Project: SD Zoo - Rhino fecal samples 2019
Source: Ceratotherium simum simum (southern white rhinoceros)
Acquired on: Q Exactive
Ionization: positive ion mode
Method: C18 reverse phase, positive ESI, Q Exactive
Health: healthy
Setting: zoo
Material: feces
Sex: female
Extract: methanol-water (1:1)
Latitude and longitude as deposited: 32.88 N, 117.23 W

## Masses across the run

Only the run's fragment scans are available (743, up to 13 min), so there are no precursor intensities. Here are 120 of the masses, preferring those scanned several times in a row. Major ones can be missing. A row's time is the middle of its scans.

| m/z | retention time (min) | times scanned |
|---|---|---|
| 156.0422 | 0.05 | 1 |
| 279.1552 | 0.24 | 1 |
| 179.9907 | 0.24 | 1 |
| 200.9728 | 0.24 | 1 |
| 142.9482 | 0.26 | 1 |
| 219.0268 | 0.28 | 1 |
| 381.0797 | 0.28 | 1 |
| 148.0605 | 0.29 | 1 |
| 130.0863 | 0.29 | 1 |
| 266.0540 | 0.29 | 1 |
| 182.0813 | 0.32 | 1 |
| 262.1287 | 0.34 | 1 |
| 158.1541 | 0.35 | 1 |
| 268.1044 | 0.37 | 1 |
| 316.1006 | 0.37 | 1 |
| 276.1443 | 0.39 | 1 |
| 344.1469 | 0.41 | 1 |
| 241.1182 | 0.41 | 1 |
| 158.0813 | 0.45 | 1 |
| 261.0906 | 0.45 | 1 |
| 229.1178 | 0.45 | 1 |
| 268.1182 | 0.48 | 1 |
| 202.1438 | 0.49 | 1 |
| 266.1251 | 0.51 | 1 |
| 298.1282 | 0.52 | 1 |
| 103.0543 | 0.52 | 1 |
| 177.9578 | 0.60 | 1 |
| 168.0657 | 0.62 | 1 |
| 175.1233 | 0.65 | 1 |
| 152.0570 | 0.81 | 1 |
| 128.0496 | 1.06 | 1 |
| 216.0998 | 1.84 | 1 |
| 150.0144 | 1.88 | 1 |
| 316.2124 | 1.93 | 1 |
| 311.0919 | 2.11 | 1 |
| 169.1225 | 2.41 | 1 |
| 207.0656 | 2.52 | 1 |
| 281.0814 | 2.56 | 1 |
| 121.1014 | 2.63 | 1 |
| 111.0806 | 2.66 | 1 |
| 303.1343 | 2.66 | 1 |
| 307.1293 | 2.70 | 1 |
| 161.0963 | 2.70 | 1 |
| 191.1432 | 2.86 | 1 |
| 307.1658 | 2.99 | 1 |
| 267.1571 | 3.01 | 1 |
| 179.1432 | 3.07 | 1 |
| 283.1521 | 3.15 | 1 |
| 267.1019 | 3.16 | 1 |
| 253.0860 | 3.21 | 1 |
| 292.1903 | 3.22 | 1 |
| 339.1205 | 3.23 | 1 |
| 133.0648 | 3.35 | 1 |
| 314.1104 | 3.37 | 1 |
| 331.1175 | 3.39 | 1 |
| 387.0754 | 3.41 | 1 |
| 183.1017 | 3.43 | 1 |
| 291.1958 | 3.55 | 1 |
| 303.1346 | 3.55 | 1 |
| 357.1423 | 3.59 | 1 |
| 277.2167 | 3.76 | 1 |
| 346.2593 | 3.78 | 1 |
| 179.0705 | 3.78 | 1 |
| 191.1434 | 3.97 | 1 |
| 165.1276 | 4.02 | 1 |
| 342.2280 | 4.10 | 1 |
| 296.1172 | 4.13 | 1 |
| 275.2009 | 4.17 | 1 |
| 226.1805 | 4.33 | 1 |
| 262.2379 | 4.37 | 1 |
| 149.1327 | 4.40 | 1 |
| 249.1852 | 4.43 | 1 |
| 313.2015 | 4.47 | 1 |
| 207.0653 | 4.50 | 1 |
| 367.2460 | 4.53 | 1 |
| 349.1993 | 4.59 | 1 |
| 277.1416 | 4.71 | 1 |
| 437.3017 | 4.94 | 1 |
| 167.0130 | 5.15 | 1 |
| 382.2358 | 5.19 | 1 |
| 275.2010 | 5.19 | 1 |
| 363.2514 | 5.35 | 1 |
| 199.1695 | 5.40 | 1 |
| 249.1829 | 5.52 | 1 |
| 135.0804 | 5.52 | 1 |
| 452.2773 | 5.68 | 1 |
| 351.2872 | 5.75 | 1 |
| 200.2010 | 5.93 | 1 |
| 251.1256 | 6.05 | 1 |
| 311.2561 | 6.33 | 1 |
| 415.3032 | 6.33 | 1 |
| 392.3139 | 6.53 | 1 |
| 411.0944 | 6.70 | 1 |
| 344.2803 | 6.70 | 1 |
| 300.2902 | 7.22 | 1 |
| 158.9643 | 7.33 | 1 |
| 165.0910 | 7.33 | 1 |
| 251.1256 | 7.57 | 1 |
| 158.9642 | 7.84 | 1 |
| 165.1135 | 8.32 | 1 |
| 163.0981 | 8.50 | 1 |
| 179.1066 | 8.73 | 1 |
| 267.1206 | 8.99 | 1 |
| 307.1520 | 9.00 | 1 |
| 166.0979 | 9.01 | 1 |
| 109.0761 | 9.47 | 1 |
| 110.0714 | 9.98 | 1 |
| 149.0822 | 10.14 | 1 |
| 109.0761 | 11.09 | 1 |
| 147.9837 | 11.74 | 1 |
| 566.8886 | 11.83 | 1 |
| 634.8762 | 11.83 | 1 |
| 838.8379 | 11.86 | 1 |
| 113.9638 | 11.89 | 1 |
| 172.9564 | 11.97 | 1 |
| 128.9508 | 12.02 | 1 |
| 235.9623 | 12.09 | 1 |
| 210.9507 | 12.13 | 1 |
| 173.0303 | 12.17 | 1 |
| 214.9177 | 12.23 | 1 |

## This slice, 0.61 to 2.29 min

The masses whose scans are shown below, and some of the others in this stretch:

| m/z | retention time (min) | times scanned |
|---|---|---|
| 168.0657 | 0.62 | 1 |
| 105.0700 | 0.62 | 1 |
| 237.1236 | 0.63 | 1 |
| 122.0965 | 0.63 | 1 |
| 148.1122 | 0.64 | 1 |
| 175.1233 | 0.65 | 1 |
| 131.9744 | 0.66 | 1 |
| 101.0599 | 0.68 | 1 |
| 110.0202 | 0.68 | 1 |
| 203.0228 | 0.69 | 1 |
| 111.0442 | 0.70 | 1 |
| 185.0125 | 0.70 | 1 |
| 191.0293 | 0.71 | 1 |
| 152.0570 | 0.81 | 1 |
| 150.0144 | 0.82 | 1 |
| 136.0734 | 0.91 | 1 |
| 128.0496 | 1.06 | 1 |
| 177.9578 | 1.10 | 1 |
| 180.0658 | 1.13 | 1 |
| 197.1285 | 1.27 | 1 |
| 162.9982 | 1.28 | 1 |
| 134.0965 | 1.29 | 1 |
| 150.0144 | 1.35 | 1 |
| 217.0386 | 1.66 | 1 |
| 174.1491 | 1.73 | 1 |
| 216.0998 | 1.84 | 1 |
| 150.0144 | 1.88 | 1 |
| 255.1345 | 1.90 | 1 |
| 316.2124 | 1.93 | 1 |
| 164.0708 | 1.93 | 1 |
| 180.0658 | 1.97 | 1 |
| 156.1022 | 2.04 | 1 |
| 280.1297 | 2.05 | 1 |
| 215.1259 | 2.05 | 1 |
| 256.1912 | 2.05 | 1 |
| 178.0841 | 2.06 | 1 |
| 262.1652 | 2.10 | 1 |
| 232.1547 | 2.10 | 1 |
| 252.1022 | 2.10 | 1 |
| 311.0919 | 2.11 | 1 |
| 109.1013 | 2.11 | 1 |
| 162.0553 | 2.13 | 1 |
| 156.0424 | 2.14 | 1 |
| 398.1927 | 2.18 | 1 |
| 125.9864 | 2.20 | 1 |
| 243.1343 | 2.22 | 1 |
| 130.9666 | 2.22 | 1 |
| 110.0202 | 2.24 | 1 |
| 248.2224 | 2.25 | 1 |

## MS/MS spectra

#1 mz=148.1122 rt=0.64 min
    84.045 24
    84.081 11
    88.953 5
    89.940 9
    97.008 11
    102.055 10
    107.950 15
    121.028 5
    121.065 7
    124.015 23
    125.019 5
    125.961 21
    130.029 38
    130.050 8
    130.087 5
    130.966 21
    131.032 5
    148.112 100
Composition C10H14N+; not identified further. May be an in-source fragment. Much of the strong signal is not assigned to this ion.

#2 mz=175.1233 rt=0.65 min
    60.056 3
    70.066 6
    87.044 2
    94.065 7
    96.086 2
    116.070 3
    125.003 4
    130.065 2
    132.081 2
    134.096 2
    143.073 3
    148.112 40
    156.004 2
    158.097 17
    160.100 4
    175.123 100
Composition C11H15N2+; not identified further. May be an in-source fragment.
Fragment ions: m/z 70.066 C4H8N+; m/z 94.065 C6H8N+; m/z 130.065 C9H8N+; m/z 132.081 C9H10N+; m/z 134.096 C9H12N+; m/z 148.112 C10H14N+; m/z 158.097 C11H12N+; m/z 175.123 precursor

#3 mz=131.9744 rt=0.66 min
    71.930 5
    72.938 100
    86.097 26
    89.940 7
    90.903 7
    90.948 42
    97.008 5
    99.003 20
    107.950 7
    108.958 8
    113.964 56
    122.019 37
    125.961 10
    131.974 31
Likely iron adduct ion: FeC2H6NO2+.

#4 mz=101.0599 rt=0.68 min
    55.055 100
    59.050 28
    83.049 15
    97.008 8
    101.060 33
Tentatively 5-valerolactone, O=C1CCCCO1 (C5H8O2, [M+H]+).
Chance of each structure for C5H8O2 [M+H]+: 5-valerolactone, O=C1CCCCO1, p=64%; Gamma-Valerolactone, CC1CCC(=O)O1, p=5%; something else, p=31%
Fragment ions: m/z 55.055 C4H7+; m/z 59.050 C3H7O+; m/z 83.049 C5H7O+; m/z 101.060 precursor

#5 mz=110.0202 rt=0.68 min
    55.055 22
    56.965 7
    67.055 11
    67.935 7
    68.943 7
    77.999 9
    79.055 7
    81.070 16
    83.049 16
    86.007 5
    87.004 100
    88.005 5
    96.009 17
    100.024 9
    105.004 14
Reads as inorganic or metal-containing ion. This scan alone may not settle the call.

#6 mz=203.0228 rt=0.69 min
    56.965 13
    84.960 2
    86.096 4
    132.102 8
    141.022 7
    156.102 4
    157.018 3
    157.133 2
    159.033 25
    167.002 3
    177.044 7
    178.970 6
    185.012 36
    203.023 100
Likely calcium adduct ion: CaC6H11O5+.

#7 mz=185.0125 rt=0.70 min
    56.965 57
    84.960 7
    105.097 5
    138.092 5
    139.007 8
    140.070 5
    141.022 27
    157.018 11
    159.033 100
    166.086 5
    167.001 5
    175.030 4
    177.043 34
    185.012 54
Likely calcium adduct ion: CaC6H9O4+.

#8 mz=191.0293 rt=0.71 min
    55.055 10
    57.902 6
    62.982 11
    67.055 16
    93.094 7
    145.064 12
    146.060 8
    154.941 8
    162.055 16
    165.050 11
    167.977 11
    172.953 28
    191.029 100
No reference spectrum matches. No formula scored well.

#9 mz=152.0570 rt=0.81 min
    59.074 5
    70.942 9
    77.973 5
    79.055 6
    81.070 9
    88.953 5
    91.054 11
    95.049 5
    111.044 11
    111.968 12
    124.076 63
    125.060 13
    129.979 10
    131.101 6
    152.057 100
Composition C5H6N5O+; not identified further. This scan alone may not settle the call.

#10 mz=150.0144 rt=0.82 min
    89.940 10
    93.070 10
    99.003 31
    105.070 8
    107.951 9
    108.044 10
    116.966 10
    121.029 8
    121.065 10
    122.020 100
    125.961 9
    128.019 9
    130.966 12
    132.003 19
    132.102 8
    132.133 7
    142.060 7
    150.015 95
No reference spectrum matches. No formula scored well. Neutral losses: H2O to 132.003, CO to 122.020.

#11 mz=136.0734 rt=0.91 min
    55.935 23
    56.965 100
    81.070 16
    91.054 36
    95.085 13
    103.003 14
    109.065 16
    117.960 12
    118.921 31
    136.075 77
Reads as inorganic or metal-containing ion. This scan alone may not settle the call.

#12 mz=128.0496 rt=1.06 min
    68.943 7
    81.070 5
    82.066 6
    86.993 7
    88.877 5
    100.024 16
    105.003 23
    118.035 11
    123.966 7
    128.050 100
Best ion formula, uncertain: C9H6N+. Another ion of the same compound would help confirm this.

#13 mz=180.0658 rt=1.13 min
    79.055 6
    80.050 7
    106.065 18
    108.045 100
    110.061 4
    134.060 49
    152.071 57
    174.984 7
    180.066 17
Composition C9H10NO3+; not identified further.
Chance of each structure: 2-[2-formyl-5-(hydroxymethyl)pyrrol-1-yl]propanoic acid, CC(C(=O)O)n1c(C=O)ccc1CO as [M+H-H2O]+ (in silico), p=17%; CC1C(=O)OCc2ccc(C=O)n21 as [M+H]+, p=4%; something else, p=79%
Fragment ions: m/z 79.055 C6H7+; m/z 80.050 C5H6N+; m/z 106.065 C7H8N+; m/z 108.045 C6H6NO+; m/z 110.061 C6H8NO+; m/z 134.060 C8H8NO+; m/z 152.071 C8H10NO2+; m/z 180.066 precursor

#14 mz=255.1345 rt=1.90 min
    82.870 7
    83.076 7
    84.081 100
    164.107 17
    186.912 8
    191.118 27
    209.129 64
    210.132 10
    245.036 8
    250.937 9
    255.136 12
Likely formula C12H18N2O4 ([M+H]+, ion C12H19N2O4+).
Fragment ions: m/z 84.081 C5H10N+; m/z 164.107 C10H14NO+; m/z 191.118 C11H15N2O+; m/z 209.129 C11H17N2O2+; m/z 255.136 precursor

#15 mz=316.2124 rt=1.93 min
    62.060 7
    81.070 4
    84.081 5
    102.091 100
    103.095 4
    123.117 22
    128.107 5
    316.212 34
Likely formula C16H29NO5 ([M+H]+, ion C16H30NO5+).
Chance of each structure for C16H29NO5 [M+H]+: COC(=O)CCC(=O)OCCN1C(C)(C)CC(O)CC1(C)C, p=11%; CC1(C)CC(OC(=O)CCCC(=O)O)CC(C)(C)N1CCO (in silico), p=3%; COC(=O)CCC(=O)OC1CC(C)(C)N(CCO)C(C)(C)C1 (in silico), p=3%; something else, p=83%
Fragment ions: m/z 62.060 C2H8NO+; m/z 81.070 C6H9+; m/z 84.081 C5H10N+; m/z 102.091 C5H12NO+; m/z 123.117 C9H15+; m/z 128.107 C7H14NO+; m/z 316.212 precursor

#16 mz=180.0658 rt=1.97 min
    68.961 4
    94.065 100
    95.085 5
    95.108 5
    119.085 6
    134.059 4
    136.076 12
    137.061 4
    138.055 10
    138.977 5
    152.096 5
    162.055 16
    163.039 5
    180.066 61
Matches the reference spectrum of 4-Acetamidobenzoic acid. Formula C9H9NO3, ion [M+H]+, structure CC(=O)Nc1ccc(C(=O)O)cc1.
Fragment ions: m/z 94.065 C6H8N+; m/z 136.076 C8H10NO+; m/z 138.055 C7H8NO2+; m/z 162.055 C9H8NO2+; m/z 180.066 precursor

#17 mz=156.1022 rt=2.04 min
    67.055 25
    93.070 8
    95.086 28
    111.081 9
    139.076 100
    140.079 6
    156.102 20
Composition C8H14NO2+; not identified further.
Fragment ions: m/z 67.055 C5H7+; m/z 93.070 C7H9+; m/z 95.086 C7H11+; m/z 111.081 C7H11O+; m/z 139.076 C8H11O2+; m/z 156.102 precursor

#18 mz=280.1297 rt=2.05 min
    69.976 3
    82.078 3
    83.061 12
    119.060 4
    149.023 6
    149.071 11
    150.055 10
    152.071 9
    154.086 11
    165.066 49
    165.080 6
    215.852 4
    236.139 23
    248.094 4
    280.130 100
C13H18N3O4+ fits the precursor's mass; [M+H]+ of C13H17N3O4. Structure not assigned.
Fragment ions: m/z 83.061 C4H7N2+; m/z 119.060 C7H7N2+; m/z 149.023 C8H5O3+; m/z 149.071 C8H9N2O+; m/z 150.055 C8H8NO2+; m/z 152.071 C8H10NO2+; m/z 154.086 C8H12NO2+; m/z 165.066 C8H9N2O2+; m/z 236.139 C12H18N3O2+; m/z 280.130 precursor

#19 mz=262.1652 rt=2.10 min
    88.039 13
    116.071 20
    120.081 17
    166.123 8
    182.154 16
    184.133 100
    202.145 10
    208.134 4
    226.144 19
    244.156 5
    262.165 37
Likely formula C12H23NO5 ([M+H]+, ion C12H24NO5+).
Fragment ions: m/z 88.039 C3H6NO2+; m/z 116.071 C5H10NO2+; m/z 120.081 C8H10N+; m/z 166.123 C10H16NO+; m/z 182.154 C11H20NO+; m/z 184.133 C10H18NO2+; m/z 202.145 C10H20NO3+; m/z 208.134 C12H18NO2+; m/z 226.144 C12H20NO3+; m/z 262.165 precursor

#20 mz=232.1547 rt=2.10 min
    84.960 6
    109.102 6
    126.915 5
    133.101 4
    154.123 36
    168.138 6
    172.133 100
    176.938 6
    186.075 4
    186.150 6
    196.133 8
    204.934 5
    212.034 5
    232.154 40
Composition C11H22NO4+; not identified further.
Fragment ions: m/z 109.102 C8H13+; m/z 133.101 C10H13+; m/z 154.123 C9H16NO+; m/z 168.138 C10H18NO+; m/z 172.133 C9H18NO2+; m/z 186.150 C10H20NO2+; m/z 196.133 C11H18NO2+; m/z 232.154 precursor

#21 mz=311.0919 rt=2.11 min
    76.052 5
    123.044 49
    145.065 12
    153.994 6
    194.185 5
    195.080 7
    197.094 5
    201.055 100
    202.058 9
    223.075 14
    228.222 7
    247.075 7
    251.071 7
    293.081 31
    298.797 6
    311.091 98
Likely formula C18H14O5 ([M+H]+, ion C18H15O5+).
Chance of each structure for C18H14O5 [M+H]+: O=C1Oc2ccc(O)cc2C=CC2Oc3cc(O)ccc3CC12, p=7%; 4-[2-(3,4-dihydroxyphenyl)ethenyl]naphthalene-1,2,8-triol, Oc1ccc(C=Cc2cc(O)c(O)c3c(O)cccc23)cc1O, p=6%; something else, p=87%
Fragment ions: m/z 123.044 C7H7O2+; m/z 145.065 C10H9O+; m/z 195.080 C14H11O+; m/z 201.055 C12H9O3+; m/z 223.075 C15H11O2+; m/z 247.075 C17H11O2+; m/z 251.071 C16H11O3+; m/z 293.081 C18H13O4+; m/z 311.091 precursor

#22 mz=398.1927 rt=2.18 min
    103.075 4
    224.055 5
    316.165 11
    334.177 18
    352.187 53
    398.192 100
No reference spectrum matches. Ranked ion formulas (unconfirmed): C18H28N3O7+ 0.87. The first would be C18H27N3O7 as [M+H]+. Under C18H28N3O7+: assigned product ions: 352.187 C17H26N3O5+, 334.177 C17H24N3O4+, 316.165 C17H22N3O3+, 224.055 C10H10NO5+, 103.075 C5H11O2+. Neutral losses: CH2O2 to 352.187, CH2O2 + H2O to 334.177.

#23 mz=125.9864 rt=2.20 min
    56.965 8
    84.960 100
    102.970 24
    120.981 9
Likely calcium adduct ion: CaC3H4NO2+.

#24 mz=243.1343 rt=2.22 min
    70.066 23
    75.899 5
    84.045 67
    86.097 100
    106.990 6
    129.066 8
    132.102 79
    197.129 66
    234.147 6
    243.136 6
Composition C11H19N2O4+; not identified further.
Fragment ions: m/z 70.066 C4H8N+; m/z 84.045 C4H6NO+; m/z 86.097 C5H12N+; m/z 129.066 C5H9N2O2+; m/z 132.102 C6H14NO2+; m/z 197.129 C10H17N2O2+; m/z 243.136 precursor

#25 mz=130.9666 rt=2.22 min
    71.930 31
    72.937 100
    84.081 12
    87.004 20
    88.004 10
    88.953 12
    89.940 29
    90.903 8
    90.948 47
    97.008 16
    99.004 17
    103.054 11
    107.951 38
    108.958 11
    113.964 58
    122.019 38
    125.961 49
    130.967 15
Reads as inorganic or metal-containing ion.

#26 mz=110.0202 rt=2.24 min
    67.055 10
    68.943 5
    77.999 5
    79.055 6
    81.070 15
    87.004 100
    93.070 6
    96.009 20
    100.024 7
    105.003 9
Reads as inorganic or metal-containing ion. This scan alone may not settle the call.

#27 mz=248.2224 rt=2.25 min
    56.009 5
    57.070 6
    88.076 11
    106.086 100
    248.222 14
Best ion formula, uncertain: C13H30NO3+.
Fragment ions: m/z 57.070 C4H9+; m/z 88.076 C4H10NO+; m/z 106.086 C4H12NO2+; m/z 248.222 precursor

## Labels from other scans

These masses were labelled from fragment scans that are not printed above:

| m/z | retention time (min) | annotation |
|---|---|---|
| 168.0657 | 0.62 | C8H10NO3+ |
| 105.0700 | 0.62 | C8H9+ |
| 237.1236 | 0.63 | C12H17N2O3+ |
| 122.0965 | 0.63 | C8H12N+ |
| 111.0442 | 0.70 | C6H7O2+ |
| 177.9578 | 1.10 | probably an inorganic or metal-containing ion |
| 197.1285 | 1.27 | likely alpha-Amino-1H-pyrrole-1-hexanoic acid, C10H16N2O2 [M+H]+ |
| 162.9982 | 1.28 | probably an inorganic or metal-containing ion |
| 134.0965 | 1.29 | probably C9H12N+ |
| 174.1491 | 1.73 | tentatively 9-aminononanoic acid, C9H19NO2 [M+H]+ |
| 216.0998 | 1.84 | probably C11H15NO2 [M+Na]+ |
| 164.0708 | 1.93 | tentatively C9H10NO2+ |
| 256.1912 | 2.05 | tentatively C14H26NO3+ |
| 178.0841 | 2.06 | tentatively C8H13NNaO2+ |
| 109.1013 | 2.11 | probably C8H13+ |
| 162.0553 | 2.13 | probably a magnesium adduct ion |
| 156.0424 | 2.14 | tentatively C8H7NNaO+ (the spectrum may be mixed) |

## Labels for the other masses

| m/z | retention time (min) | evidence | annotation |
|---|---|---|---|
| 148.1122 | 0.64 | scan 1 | probably C10H14N+ (the spectrum may be mixed) |
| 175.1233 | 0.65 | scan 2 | C11H15N2+ |
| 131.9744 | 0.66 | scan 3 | probably an iron adduct ion |
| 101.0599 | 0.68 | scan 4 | tentatively 5-valerolactone, C5H8O2 [M+H]+ |
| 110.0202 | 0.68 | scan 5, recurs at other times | probably an inorganic or metal-containing ion (perhaps background, or a peak's tail) |
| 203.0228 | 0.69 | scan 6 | probably a calcium adduct ion |
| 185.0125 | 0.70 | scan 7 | probably a calcium adduct ion |
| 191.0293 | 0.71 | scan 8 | no label |
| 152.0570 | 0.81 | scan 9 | probably C5H6N5O+ |
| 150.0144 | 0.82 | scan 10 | no label |
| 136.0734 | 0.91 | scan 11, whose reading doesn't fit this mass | no label |
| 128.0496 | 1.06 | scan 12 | tentatively C9H6N+ |
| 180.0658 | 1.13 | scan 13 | C9H10NO3+ |
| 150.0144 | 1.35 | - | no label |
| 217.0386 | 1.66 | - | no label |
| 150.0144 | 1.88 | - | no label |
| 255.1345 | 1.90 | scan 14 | probably C12H18N2O4 [M+H]+ |
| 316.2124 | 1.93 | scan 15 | probably C16H29NO5 [M+H]+ |
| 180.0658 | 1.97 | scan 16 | putatively 4-Acetamidobenzoic acid, C9H9NO3 [M+H]+ |
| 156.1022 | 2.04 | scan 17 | C8H14NO2+ |
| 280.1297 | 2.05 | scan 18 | probably C13H17N3O4 [M+H]+ |
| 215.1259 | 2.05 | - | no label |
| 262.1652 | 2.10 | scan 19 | probably C12H23NO5 [M+H]+ |
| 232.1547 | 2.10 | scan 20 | C11H22NO4+ |
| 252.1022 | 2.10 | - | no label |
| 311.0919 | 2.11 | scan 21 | probably C18H14O5 [M+H]+ |
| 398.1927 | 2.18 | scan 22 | no label |
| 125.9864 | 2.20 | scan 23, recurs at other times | probably a calcium adduct ion (perhaps background, or a peak's tail) |
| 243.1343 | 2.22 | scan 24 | C11H19N2O4+ |
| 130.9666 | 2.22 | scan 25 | probably an inorganic or metal-containing ion |
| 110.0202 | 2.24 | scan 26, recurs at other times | probably an inorganic or metal-containing ion (perhaps background, or a peak's tail) |
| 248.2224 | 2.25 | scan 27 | tentatively C13H30NO3+ |